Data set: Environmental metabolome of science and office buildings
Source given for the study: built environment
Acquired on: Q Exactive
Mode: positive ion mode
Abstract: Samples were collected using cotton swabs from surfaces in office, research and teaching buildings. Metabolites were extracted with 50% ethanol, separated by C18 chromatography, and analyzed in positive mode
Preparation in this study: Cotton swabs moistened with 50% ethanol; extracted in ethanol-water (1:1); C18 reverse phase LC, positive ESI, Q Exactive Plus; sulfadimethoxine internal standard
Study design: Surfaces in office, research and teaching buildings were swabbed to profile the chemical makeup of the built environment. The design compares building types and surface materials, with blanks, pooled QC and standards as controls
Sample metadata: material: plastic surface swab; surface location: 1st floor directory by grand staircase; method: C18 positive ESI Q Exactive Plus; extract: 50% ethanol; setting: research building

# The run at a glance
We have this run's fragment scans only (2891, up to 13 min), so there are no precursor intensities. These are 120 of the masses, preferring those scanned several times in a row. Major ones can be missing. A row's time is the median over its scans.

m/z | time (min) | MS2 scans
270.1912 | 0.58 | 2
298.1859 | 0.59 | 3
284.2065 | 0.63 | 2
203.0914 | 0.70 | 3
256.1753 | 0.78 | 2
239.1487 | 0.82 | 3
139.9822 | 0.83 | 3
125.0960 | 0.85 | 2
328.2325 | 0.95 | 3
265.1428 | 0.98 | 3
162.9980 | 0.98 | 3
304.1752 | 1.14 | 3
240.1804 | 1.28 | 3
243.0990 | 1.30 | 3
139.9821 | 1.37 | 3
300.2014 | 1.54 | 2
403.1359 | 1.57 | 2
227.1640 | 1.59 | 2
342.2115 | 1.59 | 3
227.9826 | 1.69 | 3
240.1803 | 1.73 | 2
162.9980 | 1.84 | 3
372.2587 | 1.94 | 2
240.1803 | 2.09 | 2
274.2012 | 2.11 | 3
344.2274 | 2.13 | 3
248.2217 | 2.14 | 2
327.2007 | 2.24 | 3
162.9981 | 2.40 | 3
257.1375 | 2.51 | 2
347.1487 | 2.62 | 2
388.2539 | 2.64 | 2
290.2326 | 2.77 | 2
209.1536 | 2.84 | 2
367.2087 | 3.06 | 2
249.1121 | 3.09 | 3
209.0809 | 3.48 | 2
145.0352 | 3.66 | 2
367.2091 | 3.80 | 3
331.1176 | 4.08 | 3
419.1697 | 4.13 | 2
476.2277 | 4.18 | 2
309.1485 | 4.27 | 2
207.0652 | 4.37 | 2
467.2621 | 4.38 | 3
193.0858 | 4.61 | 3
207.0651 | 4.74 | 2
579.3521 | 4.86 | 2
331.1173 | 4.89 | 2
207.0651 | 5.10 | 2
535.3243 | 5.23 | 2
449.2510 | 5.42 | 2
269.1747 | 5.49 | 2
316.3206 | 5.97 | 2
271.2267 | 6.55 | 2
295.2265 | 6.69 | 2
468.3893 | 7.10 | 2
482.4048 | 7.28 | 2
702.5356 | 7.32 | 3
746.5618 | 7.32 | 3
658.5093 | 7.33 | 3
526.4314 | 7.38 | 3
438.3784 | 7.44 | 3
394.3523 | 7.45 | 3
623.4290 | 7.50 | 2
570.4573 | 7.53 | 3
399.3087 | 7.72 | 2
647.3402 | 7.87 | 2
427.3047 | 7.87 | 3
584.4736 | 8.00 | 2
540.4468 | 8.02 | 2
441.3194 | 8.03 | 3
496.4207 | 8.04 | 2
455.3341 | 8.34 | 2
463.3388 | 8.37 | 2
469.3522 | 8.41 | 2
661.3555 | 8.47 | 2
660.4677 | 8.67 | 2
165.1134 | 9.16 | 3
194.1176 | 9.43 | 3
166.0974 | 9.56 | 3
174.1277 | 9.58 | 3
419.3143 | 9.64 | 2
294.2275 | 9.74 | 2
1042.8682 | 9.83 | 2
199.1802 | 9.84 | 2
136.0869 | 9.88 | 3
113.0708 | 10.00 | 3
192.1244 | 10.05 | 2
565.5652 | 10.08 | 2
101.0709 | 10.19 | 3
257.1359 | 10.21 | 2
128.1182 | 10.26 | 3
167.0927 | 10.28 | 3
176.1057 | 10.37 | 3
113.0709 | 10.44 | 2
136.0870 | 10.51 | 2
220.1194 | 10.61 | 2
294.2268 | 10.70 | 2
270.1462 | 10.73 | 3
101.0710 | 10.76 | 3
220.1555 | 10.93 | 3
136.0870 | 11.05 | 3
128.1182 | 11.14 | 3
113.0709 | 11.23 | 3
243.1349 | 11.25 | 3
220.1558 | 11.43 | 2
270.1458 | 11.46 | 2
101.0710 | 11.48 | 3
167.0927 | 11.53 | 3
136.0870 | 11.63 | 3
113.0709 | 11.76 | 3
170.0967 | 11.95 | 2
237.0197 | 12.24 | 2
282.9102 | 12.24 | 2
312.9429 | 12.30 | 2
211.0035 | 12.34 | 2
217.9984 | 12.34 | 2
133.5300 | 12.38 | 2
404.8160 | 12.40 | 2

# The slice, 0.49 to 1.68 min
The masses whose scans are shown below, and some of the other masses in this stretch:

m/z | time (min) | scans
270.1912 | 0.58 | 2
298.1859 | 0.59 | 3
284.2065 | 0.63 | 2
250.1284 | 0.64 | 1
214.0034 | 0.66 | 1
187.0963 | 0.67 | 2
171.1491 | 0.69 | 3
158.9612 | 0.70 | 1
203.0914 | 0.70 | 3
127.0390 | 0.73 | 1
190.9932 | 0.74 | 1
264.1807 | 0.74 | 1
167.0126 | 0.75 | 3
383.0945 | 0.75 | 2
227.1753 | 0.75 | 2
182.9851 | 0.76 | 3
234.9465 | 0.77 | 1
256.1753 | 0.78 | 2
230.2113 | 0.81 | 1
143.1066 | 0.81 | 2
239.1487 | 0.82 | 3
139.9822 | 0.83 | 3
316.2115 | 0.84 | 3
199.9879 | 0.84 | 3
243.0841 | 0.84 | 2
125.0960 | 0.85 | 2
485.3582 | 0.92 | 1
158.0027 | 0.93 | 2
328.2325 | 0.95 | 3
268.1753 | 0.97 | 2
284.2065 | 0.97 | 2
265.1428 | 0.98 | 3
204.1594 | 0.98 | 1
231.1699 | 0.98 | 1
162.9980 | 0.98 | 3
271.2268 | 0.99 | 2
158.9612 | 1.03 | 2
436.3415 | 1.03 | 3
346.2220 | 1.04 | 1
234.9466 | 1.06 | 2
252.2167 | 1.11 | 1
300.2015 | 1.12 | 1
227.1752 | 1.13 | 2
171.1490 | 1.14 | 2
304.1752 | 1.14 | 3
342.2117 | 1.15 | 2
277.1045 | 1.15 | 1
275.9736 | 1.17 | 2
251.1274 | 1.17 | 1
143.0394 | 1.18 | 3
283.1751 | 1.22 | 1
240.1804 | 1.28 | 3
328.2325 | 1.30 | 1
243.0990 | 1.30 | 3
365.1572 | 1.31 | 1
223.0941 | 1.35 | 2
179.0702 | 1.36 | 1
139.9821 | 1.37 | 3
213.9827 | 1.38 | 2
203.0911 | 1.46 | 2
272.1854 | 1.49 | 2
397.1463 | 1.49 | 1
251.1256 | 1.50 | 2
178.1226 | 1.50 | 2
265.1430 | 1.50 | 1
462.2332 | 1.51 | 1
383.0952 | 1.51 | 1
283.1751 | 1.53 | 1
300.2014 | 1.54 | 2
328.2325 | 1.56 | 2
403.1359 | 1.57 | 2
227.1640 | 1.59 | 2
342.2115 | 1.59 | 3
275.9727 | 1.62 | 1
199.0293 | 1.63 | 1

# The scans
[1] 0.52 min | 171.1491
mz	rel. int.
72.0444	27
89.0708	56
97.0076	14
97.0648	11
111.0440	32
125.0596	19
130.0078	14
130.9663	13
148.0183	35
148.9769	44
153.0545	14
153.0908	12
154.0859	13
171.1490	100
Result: Ion formula C9H19N2O+; adduct and structure open. This scan alone may not settle the call.

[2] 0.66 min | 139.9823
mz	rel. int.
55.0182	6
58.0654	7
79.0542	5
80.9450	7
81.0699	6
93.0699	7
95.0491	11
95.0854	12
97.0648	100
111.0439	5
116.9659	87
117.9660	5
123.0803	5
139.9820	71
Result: No confident formula. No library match.

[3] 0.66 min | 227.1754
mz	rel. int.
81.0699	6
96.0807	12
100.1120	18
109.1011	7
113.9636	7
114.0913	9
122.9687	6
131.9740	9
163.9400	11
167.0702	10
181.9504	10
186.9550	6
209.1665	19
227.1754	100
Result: Best ion formula, uncertain: C12H23N2O2+.

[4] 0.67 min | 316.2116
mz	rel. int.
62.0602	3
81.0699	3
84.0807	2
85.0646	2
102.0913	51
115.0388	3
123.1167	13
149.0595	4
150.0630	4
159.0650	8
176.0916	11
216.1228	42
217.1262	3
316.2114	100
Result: [M+H]+ of C16H29NO5; best candidate, uncertain: COC(=O)CCC(=O)OCCN1C(C)(C)CC(O)CC1(C)C. Confidence 0.61.
Ranked candidates for C16H29NO5 [M+H]+:
  COC(=O)CCC(=O)OCCN1C(C)(C)CC(O)CC1(C)C: 0.61
  C=C(CC(=O)OC)OOCCN1C(C)(C)CC(O)CC1(C)C: 0.07
  COC(=O)CCC(=O)OCCN1C(C)(C)CCC(O)C1(C)C: 0.05
  none of these: 0.27
Assigned peaks:
  62.0602 C2H8NO+
  81.0699 C6H9+
  84.0807 C5H10N+
  85.0646 C5H9O+
  102.0913 C5H12NO+
  115.0388 C5H7O3+
  123.1167 C9H15+
  149.0595 C9H9O2+
  159.0650 C7H11O4+
  176.0916 C7H14NO4+
  216.1228 C10H18NO4+
  316.2114 C16H30NO5+ precursor

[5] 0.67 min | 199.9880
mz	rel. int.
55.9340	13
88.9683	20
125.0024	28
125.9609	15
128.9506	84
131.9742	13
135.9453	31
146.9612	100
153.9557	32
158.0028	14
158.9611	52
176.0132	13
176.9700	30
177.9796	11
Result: Probably not a sample metabolite as such: iron adduct ion, FeC5H8N2O3+. Confidence 0.94.

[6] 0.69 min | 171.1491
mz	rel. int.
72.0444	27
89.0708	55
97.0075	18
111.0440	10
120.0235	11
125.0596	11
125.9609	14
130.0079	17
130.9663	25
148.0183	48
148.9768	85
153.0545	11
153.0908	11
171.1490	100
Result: Ion formula C9H19N2O+; adduct and structure open. This scan alone may not settle the call. Some main peaks are unassigned, so the spectrum may be mixed.

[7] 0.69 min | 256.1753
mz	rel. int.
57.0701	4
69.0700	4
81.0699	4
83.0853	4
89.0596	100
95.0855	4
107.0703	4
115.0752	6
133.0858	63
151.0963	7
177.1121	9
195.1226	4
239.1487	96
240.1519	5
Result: [M+NH4]+ of C10H22O6; best candidate, uncertain: pentaethylene glycol, OCCOCCOCCOCCOCCO. Confidence 0.63.
Ranked candidates for C10H22O6 [M+NH4]+:
  pentaethylene glycol, OCCOCCOCCOCCOCCO: 0.63
  none of these: 0.37
Assigned peaks:
  57.0701 C4H9+
  89.0596 C4H9O2+
  95.0855 C7H11+
  115.0752 C6H11O2+
  133.0858 C6H13O3+
  151.0963 C6H15O4+
  177.1121 C8H17O4+
  195.1226 C8H19O5+
  239.1487 C10H23O6+

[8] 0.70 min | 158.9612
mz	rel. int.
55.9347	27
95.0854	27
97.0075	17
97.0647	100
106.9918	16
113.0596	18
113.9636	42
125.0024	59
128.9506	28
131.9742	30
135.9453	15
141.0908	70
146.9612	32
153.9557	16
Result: Probably not a sample metabolite as such: iron adduct ion, FeC3H5NO3+. Confidence 0.97.

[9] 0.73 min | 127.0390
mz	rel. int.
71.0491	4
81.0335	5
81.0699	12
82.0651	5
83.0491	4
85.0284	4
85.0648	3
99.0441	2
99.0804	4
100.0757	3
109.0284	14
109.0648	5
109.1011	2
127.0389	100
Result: Ion formula C6H7O3+; adduct and structure open.

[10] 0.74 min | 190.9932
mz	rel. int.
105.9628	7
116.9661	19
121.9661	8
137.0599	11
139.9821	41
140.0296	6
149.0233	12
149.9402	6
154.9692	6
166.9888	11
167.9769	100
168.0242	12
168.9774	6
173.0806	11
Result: Reads as inorganic or metal-containing ion. Confidence 0.80.

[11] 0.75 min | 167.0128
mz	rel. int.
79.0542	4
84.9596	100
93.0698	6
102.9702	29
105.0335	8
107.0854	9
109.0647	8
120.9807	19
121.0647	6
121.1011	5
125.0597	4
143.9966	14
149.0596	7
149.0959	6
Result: Reads as inorganic or metal-containing ion. Confidence 0.80.

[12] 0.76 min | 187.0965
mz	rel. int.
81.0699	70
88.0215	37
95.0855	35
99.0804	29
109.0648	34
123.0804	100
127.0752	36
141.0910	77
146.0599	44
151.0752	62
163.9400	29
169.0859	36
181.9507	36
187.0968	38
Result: C9H15O4+; most likely C9H14O4 as [M+H]+. No structure assigned. Confidence 0.90.
Assigned peaks:
  81.0699 C6H9+
  95.0855 C7H11+
  99.0804 C6H11O+
  109.0648 C7H9O+
  123.0804 C8H11O+
  127.0752 C7H11O2+
  141.0910 C8H13O2+
  151.0752 C9H11O2+
  169.0859 C9H13O3+
  187.0968 C9H15O4+ precursor

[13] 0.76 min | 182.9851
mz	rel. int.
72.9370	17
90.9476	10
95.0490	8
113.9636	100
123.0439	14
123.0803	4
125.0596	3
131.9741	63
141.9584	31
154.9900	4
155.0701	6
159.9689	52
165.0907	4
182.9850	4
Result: Reads as inorganic or metal-containing ion. Confidence 0.80.

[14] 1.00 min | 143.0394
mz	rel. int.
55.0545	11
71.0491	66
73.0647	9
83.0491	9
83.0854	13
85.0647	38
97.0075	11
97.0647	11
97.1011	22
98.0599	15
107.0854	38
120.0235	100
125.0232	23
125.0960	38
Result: Low-mass fragments fit 98.0599 C5H8NO+, 97.0647 C6H9O+, 83.0491 C5H7O+, 71.0491 C4H7O+. No confident formula. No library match.

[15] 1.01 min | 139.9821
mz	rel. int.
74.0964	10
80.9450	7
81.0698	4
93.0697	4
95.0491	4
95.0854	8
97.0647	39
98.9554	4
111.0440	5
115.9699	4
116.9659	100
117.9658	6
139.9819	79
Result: No confident formula. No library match.

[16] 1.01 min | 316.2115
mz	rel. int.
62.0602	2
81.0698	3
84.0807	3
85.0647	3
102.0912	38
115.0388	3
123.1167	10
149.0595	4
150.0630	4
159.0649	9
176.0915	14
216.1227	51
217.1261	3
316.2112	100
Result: [M+H]+ of C16H29NO5; best candidate, uncertain: COC(=O)CCC(=O)OCCN1C(C)(C)CC(O)CC1(C)C. Confidence 0.63.
Ranked candidates for C16H29NO5 [M+H]+:
  COC(=O)CCC(=O)OCCN1C(C)(C)CC(O)CC1(C)C: 0.63
  C=C(CC(=O)OC)OOCCN1C(C)(C)CC(O)CC1(C)C: 0.06
  COC(=O)CCC(=O)OCCN1C(C)(C)CCC(O)C1(C)C: 0.03
  none of these: 0.28
Assigned peaks:
  62.0602 C2H8NO+
  81.0698 C6H9+
  84.0807 C5H10N+
  85.0647 C5H9O+
  102.0912 C5H12NO+
  115.0388 C5H7O3+
  123.1167 C9H15+
  149.0595 C9H9O2+
  159.0649 C7H11O4+
  176.0915 C7H14NO4+
  216.1227 C10H18NO4+
  316.2112 C16H30NO5+ precursor

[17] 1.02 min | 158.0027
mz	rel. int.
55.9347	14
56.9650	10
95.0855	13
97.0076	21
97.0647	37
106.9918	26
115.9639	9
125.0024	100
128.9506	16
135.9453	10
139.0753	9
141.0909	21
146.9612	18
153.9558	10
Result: No confident formula. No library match.

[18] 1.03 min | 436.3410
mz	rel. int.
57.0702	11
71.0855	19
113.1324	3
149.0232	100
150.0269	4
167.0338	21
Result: C26H46NO4+; most likely C26H42O4 as [M+NH4]+. No structure assigned. Confidence 0.93. Class: Benzene and substituted derivatives.
Ranked candidates for C26H42O4 [M+NH4]+:
  Dinonyl phthalate, CCCCCCCCCOC(=O)c1ccccc1C(=O)OCCCCCCCCC: 0.11
  Octyl decyl phthalate, CCCCCCCCCCOC(=O)c1ccccc1C(=O)OCCCCCCCC: 0.05
  1-O-heptyl 2-O-undecyl benzene-1,2-dicarboxylate, CCCCCCCCCCCOC(=O)c1ccccc1C(=O)OCCCCCCC: 0.04
  bis(2-ethylheptyl) benzene-1,2-dicarboxylate, CCCCCC(CC)COC(=O)c1ccccc1C(=O)OCC(CC)CCCCC: 0.03
  none of these: 0.77
Assigned peaks:
  57.0702 C4H9+
  71.0855 C5H11+
  149.0232 C8H5O3+
  167.0338 C8H7O4+

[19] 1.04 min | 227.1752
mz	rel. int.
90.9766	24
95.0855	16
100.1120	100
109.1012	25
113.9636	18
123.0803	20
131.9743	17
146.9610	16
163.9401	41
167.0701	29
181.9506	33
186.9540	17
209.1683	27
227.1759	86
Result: Best ion formula, uncertain: C12H23N2O2+.

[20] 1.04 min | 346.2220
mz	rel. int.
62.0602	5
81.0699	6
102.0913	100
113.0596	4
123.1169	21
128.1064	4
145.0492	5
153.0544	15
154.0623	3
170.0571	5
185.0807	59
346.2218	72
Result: C17H32NO6+; most likely C17H31NO6 as [M+H]+. No structure assigned. This scan alone may not settle the call. Confidence 0.89.
Ranked candidates for C17H31NO6 [M+H]+:
  CC1(C)CC(OC(=O)CCC(=O)OCCO)CC(C)(C)N1CCO (in silico): 0.13
  CC1(C)CC(OCCOC(=O)CCC(=O)O)CC(C)(C)N1CCO (in silico): 0.04
  none of these: 0.83
Assigned peaks:
  62.0602 C2H8NO+
  81.0699 C6H9+
  102.0913 C5H12NO+
  113.0596 C6H9O2+
  123.1169 C9H15+
  145.0492 C6H9O4+
  153.0544 C8H9O3+
  185.0807 C9H13O4+
  346.2218 C17H32NO6+ precursor

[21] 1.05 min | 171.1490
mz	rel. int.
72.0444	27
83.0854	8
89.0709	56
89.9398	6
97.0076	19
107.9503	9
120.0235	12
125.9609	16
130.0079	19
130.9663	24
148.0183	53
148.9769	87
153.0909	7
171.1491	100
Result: Best ion formula, uncertain: C9H19N2O+. This scan alone may not settle the call. Some main peaks are unassigned, so the spectrum may be mixed.

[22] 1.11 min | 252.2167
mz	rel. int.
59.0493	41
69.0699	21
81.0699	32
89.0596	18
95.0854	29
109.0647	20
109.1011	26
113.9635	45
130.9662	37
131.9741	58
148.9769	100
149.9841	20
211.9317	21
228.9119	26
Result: No confident formula. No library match.

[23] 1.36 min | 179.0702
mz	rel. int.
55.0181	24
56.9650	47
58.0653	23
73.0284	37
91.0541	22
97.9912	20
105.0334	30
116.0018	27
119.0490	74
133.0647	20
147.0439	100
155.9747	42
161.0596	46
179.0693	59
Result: C10H11O3+; most likely C10H10O3 as [M+H]+. No structure assigned. Confidence 0.96.
Ranked candidates for C10H10O3 [M+H]+:
  Coniferyl aldehyde, COc1cc(C=CC=O)ccc1O: 0.16
  3-(3-hydroxy-4-methoxyphenyl)prop-2-enal, COc1ccc(C=CC=O)cc1O: 0.05
  Methyl 4-hydroxycinnamate, COC(=O)C=Cc1ccc(O)cc1: 0.05
  none of these: 0.74
Assigned peaks:
  55.0181 C3H3O+
  73.0284 C3H5O2+
  91.0541 C7H7+
  105.0334 C7H5O+
  119.0490 C8H7O+
  133.0647 C9H9O+
  147.0439 C9H7O2+
  161.0596 C10H9O2+
  179.0693 C10H11O3+ precursor

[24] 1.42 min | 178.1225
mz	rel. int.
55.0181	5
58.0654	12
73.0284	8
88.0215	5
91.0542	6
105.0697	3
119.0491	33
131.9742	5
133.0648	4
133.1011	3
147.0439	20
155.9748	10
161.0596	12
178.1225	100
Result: Ion formula C11H16NO+; adduct and structure open. Confidence 0.94.
Ranked candidates for C11H16NO [M]+:
  trimethyl(phenacyl)azanium, C[N+](C)(C)CC(=O)c1ccccc1: 0.33
  none of these: 0.67
Assigned peaks:
  55.0181 C3H3O+
  58.0654 C3H8N+
  91.0542 C7H7+
  105.0697 C8H9+
  119.0491 C8H7O+
  133.0648 C9H9O+
  133.1011 C10H13+
  178.1225 C11H16NO+ precursor

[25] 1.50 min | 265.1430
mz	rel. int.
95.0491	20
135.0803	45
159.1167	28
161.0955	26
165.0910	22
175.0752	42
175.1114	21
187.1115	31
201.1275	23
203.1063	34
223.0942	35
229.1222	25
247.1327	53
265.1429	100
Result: Ion formula C15H21O4+; adduct and structure open. Confidence 1.00.
Assigned peaks:
  95.0491 C6H7O+
  135.0803 C9H11O+
  159.1167 C12H15+
  161.0955 C11H13O+
  165.0910 C10H13O2+
  175.0752 C11H11O2+
  175.1114 C12H15O+
  187.1115 C13H15O+
  201.1275 C14H17O+
  203.1063 C13H15O2+
  229.1222 C15H17O2+
  247.1327 C15H19O3+
  265.1429 C15H21O4+ precursor

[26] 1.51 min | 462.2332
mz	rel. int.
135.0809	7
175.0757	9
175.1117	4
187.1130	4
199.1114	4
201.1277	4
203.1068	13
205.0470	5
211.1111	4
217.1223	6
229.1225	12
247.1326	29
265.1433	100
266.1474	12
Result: C21H36NO10+; most likely C21H32O10 as [M+NH4]+. No structure assigned. Confidence 0.97.
Ranked candidates for C21H32O10 [M+NH4]+:
  dihydrophaseic acid 4-O-glucoside, CC(C=CC1(O)C2(C)COC1(C)CC(OC1OC(CO)C(O)C(O)C1O)C2)=CC(=O)O: 0.44
  CC1C2(OC3OC(CO)C(O)C(O)C3O)CC34CC(=O)OC3(CC(O)C4C)C1(C)CO2: 0.11
  none of these: 0.45
Assigned peaks:
  135.0809 C9H11O+
  175.0757 C11H11O2+
  199.1114 C14H15O+
  201.1277 C14H17O+
  203.1068 C13H15O2+
  211.1111 C15H15O+
  217.1223 C14H17O2+
  229.1225 C15H17O2+
  247.1326 C15H19O3+
  265.1433 C15H21O4+

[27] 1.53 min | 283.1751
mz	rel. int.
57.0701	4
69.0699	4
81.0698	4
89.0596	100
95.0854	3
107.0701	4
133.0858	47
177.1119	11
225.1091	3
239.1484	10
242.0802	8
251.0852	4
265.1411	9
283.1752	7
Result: Formula C12H26O7, ion [M+H]+. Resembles Hexaethylene glycol (OCCOCCOCCOCCOCCOCCO) but not peak for peak; possibly an isomer.
Assigned peaks:
  89.0596 C4H9O2+
  133.0858 C6H13O3+
  177.1119 C8H17O4+
  239.1484 C10H23O6+
  283.1752 C12H27O7+ precursor

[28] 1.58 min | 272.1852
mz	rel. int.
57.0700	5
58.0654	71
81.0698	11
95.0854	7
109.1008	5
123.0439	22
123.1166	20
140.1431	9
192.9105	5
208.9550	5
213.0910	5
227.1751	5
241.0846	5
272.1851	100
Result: C14H26NO4+; most likely C14H25NO4 as [M+H]+. No structure assigned. Confidence 0.91.
Ranked candidates for C14H25NO4 [M+H]+:
  CC1(C)CC(OC(=O)CCCC(=O)O)CC(C)(C)N1: 0.37
  COC(=O)CCC(=O)OC1CC(C)(C)NC(C)(C)C1: 0.26
  CC(CC(=O)OC1CC(C)(C)NC(C)(C)C1)C(=O)O: 0.07
  none of these: 0.30
Assigned peaks:
  57.0700 C4H9+
  58.0654 C3H8N+
  81.0698 C6H9+
  95.0854 C7H11+
  109.1008 C8H13+
  123.0439 C7H7O2+
  123.1166 C9H15+
  140.1431 C9H18N+
  272.1851 C14H26NO4+ precursor

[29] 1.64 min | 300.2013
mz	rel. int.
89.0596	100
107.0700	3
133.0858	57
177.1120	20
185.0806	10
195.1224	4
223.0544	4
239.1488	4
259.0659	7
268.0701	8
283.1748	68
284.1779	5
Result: Comes out with scan 27, and the two masses fit one molecule, C12H26O7, as [M+H]+ there and [M+NH4]+ here. C12H26O7, seen as [M+NH4]+; assigned to Hexaethylene glycol, OCCOCCOCCOCCOCCOCCO. Confidence 0.92.
Ranked candidates for C12H26O7 [M+NH4]+:
  Hexaethylene glycol, OCCOCCOCCOCCOCCOCCO: 0.92
  none of these: 0.08
Assigned peaks:
  89.0596 C4H9O2+ (*CCOCCO)
  133.0858 C6H13O3+ (*CCOCCOCCO)
  283.1748 C12H27O7+

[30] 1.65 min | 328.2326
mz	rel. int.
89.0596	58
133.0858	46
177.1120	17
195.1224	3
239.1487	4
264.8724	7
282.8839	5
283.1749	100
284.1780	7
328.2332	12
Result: [M+NH4]+ of C14H30O7; best candidate, uncertain: CCOCCOCCOCCOCCOCCOCCO. Confidence 0.62.
Ranked candidates for C14H30O7 [M+NH4]+:
  CCOCCOCCOCCOCCOCCOCCO: 0.62
  none of these: 0.38
Assigned peaks:
  89.0596 C4H9O2+
  133.0858 C6H13O3+
  177.1120 C8H17O4+
  283.1749 C12H27O7+
  328.2332 C14H34NO7+ precursor

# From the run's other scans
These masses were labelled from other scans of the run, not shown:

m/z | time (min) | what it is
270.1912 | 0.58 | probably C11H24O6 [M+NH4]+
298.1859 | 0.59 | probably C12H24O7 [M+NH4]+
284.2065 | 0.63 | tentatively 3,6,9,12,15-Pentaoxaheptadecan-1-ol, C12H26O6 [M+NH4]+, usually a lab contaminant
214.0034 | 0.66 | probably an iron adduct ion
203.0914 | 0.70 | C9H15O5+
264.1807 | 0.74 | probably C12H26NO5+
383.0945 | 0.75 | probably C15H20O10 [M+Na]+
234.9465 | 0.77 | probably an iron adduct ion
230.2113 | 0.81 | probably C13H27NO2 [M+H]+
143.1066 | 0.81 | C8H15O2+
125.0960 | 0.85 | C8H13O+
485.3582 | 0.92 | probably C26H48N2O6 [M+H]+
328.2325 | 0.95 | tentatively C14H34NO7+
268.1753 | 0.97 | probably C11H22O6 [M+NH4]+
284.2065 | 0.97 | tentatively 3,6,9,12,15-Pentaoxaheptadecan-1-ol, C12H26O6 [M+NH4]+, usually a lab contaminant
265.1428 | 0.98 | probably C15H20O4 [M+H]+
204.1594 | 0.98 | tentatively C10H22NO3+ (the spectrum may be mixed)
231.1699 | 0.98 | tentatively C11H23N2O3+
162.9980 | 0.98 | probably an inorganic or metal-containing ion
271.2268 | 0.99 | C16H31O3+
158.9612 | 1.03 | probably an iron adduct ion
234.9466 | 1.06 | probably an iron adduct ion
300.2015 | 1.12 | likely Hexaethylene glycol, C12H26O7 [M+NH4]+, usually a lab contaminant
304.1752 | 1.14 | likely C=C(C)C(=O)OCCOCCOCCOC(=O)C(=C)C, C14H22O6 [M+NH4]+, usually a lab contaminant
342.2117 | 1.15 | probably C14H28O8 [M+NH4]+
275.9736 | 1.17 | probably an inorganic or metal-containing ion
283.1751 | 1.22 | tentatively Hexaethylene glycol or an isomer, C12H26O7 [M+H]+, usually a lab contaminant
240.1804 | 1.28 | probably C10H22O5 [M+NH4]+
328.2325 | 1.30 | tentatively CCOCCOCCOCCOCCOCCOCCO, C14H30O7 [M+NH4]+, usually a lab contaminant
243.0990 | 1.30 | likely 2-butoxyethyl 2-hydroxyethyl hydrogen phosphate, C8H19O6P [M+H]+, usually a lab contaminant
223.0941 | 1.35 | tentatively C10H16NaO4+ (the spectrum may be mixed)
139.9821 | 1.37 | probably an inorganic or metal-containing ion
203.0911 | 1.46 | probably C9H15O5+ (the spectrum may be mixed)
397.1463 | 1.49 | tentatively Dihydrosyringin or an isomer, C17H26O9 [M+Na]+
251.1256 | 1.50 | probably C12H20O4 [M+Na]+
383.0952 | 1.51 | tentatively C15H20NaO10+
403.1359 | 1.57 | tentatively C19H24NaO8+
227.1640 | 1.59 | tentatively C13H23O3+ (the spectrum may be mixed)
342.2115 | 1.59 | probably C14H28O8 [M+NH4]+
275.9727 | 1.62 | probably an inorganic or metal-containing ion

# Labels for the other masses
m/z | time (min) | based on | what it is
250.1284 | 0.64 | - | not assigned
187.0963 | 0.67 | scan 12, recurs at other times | probably C9H14O4 [M+H]+ (perhaps background, or a peak's tail)
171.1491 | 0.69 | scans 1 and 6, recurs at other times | probably C9H19N2O+ (perhaps background, or a peak's tail)
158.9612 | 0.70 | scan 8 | probably an iron adduct ion
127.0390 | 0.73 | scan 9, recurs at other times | probably C6H7O3+ (perhaps background, or a peak's tail)
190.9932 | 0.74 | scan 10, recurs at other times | probably an inorganic or metal-containing ion (perhaps background, or a peak's tail)
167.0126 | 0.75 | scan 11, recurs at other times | probably an inorganic or metal-containing ion (perhaps background, or a peak's tail)
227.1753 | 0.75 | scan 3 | tentatively C12H23N2O2+
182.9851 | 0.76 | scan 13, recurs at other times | probably an inorganic or metal-containing ion (perhaps background, or a peak's tail)
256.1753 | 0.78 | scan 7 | tentatively pentaethylene glycol, C10H22O6 [M+NH4]+, usually a lab contaminant
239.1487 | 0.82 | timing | probably [M+H]+ of the molecule that gives 256.1753 (tentatively pentaethylene glycol), usually a lab contaminant
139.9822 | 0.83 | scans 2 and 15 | not assigned
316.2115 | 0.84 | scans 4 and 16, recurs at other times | tentatively COC(=O)CCC(=O)OCCN1C(C)(C)CC(O)CC1(C)C, C16H29NO5 [M+H]+, usually a lab contaminant (perhaps background, or a peak's tail)
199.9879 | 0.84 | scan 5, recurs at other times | probably an iron adduct ion (perhaps background, or a peak's tail)
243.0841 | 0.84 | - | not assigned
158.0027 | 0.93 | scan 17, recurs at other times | not assigned (perhaps background, or a peak's tail)
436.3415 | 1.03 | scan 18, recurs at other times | probably C26H42O4 [M+NH4]+ (perhaps background, or a peak's tail)
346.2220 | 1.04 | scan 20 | probably C17H31NO6 [M+H]+
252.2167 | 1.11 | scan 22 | not assigned
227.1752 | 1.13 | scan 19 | tentatively C12H23N2O2+
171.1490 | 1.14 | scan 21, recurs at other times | tentatively C9H19N2O+ (the spectrum may be mixed) (perhaps background, or a peak's tail)
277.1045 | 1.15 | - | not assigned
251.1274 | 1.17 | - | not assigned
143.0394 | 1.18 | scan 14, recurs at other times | not assigned (perhaps background, or a peak's tail)
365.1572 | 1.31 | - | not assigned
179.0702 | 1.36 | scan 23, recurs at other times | probably C10H10O3 [M+H]+ (perhaps background, or a peak's tail)
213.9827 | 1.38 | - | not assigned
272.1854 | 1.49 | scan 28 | probably C14H25NO4 [M+H]+
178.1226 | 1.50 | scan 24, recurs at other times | C11H16NO+ (perhaps background, or a peak's tail)
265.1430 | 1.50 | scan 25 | C15H21O4+
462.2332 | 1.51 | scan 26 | probably C21H32O10 [M+NH4]+
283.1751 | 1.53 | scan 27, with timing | probably [M+H]+ of the molecule that gives 300.2014 (Hexaethylene glycol), usually a lab contaminant
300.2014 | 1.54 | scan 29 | Hexaethylene glycol, C12H26O7 [M+NH4]+, usually a lab contaminant
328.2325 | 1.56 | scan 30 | tentatively CCOCCOCCOCCOCCOCCOCCO, C14H30O7 [M+NH4]+, usually a lab contaminant
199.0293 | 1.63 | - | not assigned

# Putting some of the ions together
- At 0.78 min, 2 masses probably come from one molecule, tentatively pentaethylene glycol (C10H22O6), usually a lab contaminant: 256.1753 [M+NH4]+ and 239.1487 [M+H]+.
- At 1.54 min, 2 masses probably come from one molecule, Hexaethylene glycol (C12H26O7), usually a lab contaminant: 300.2014 [M+NH4]+ and 283.1751 [M+H]+.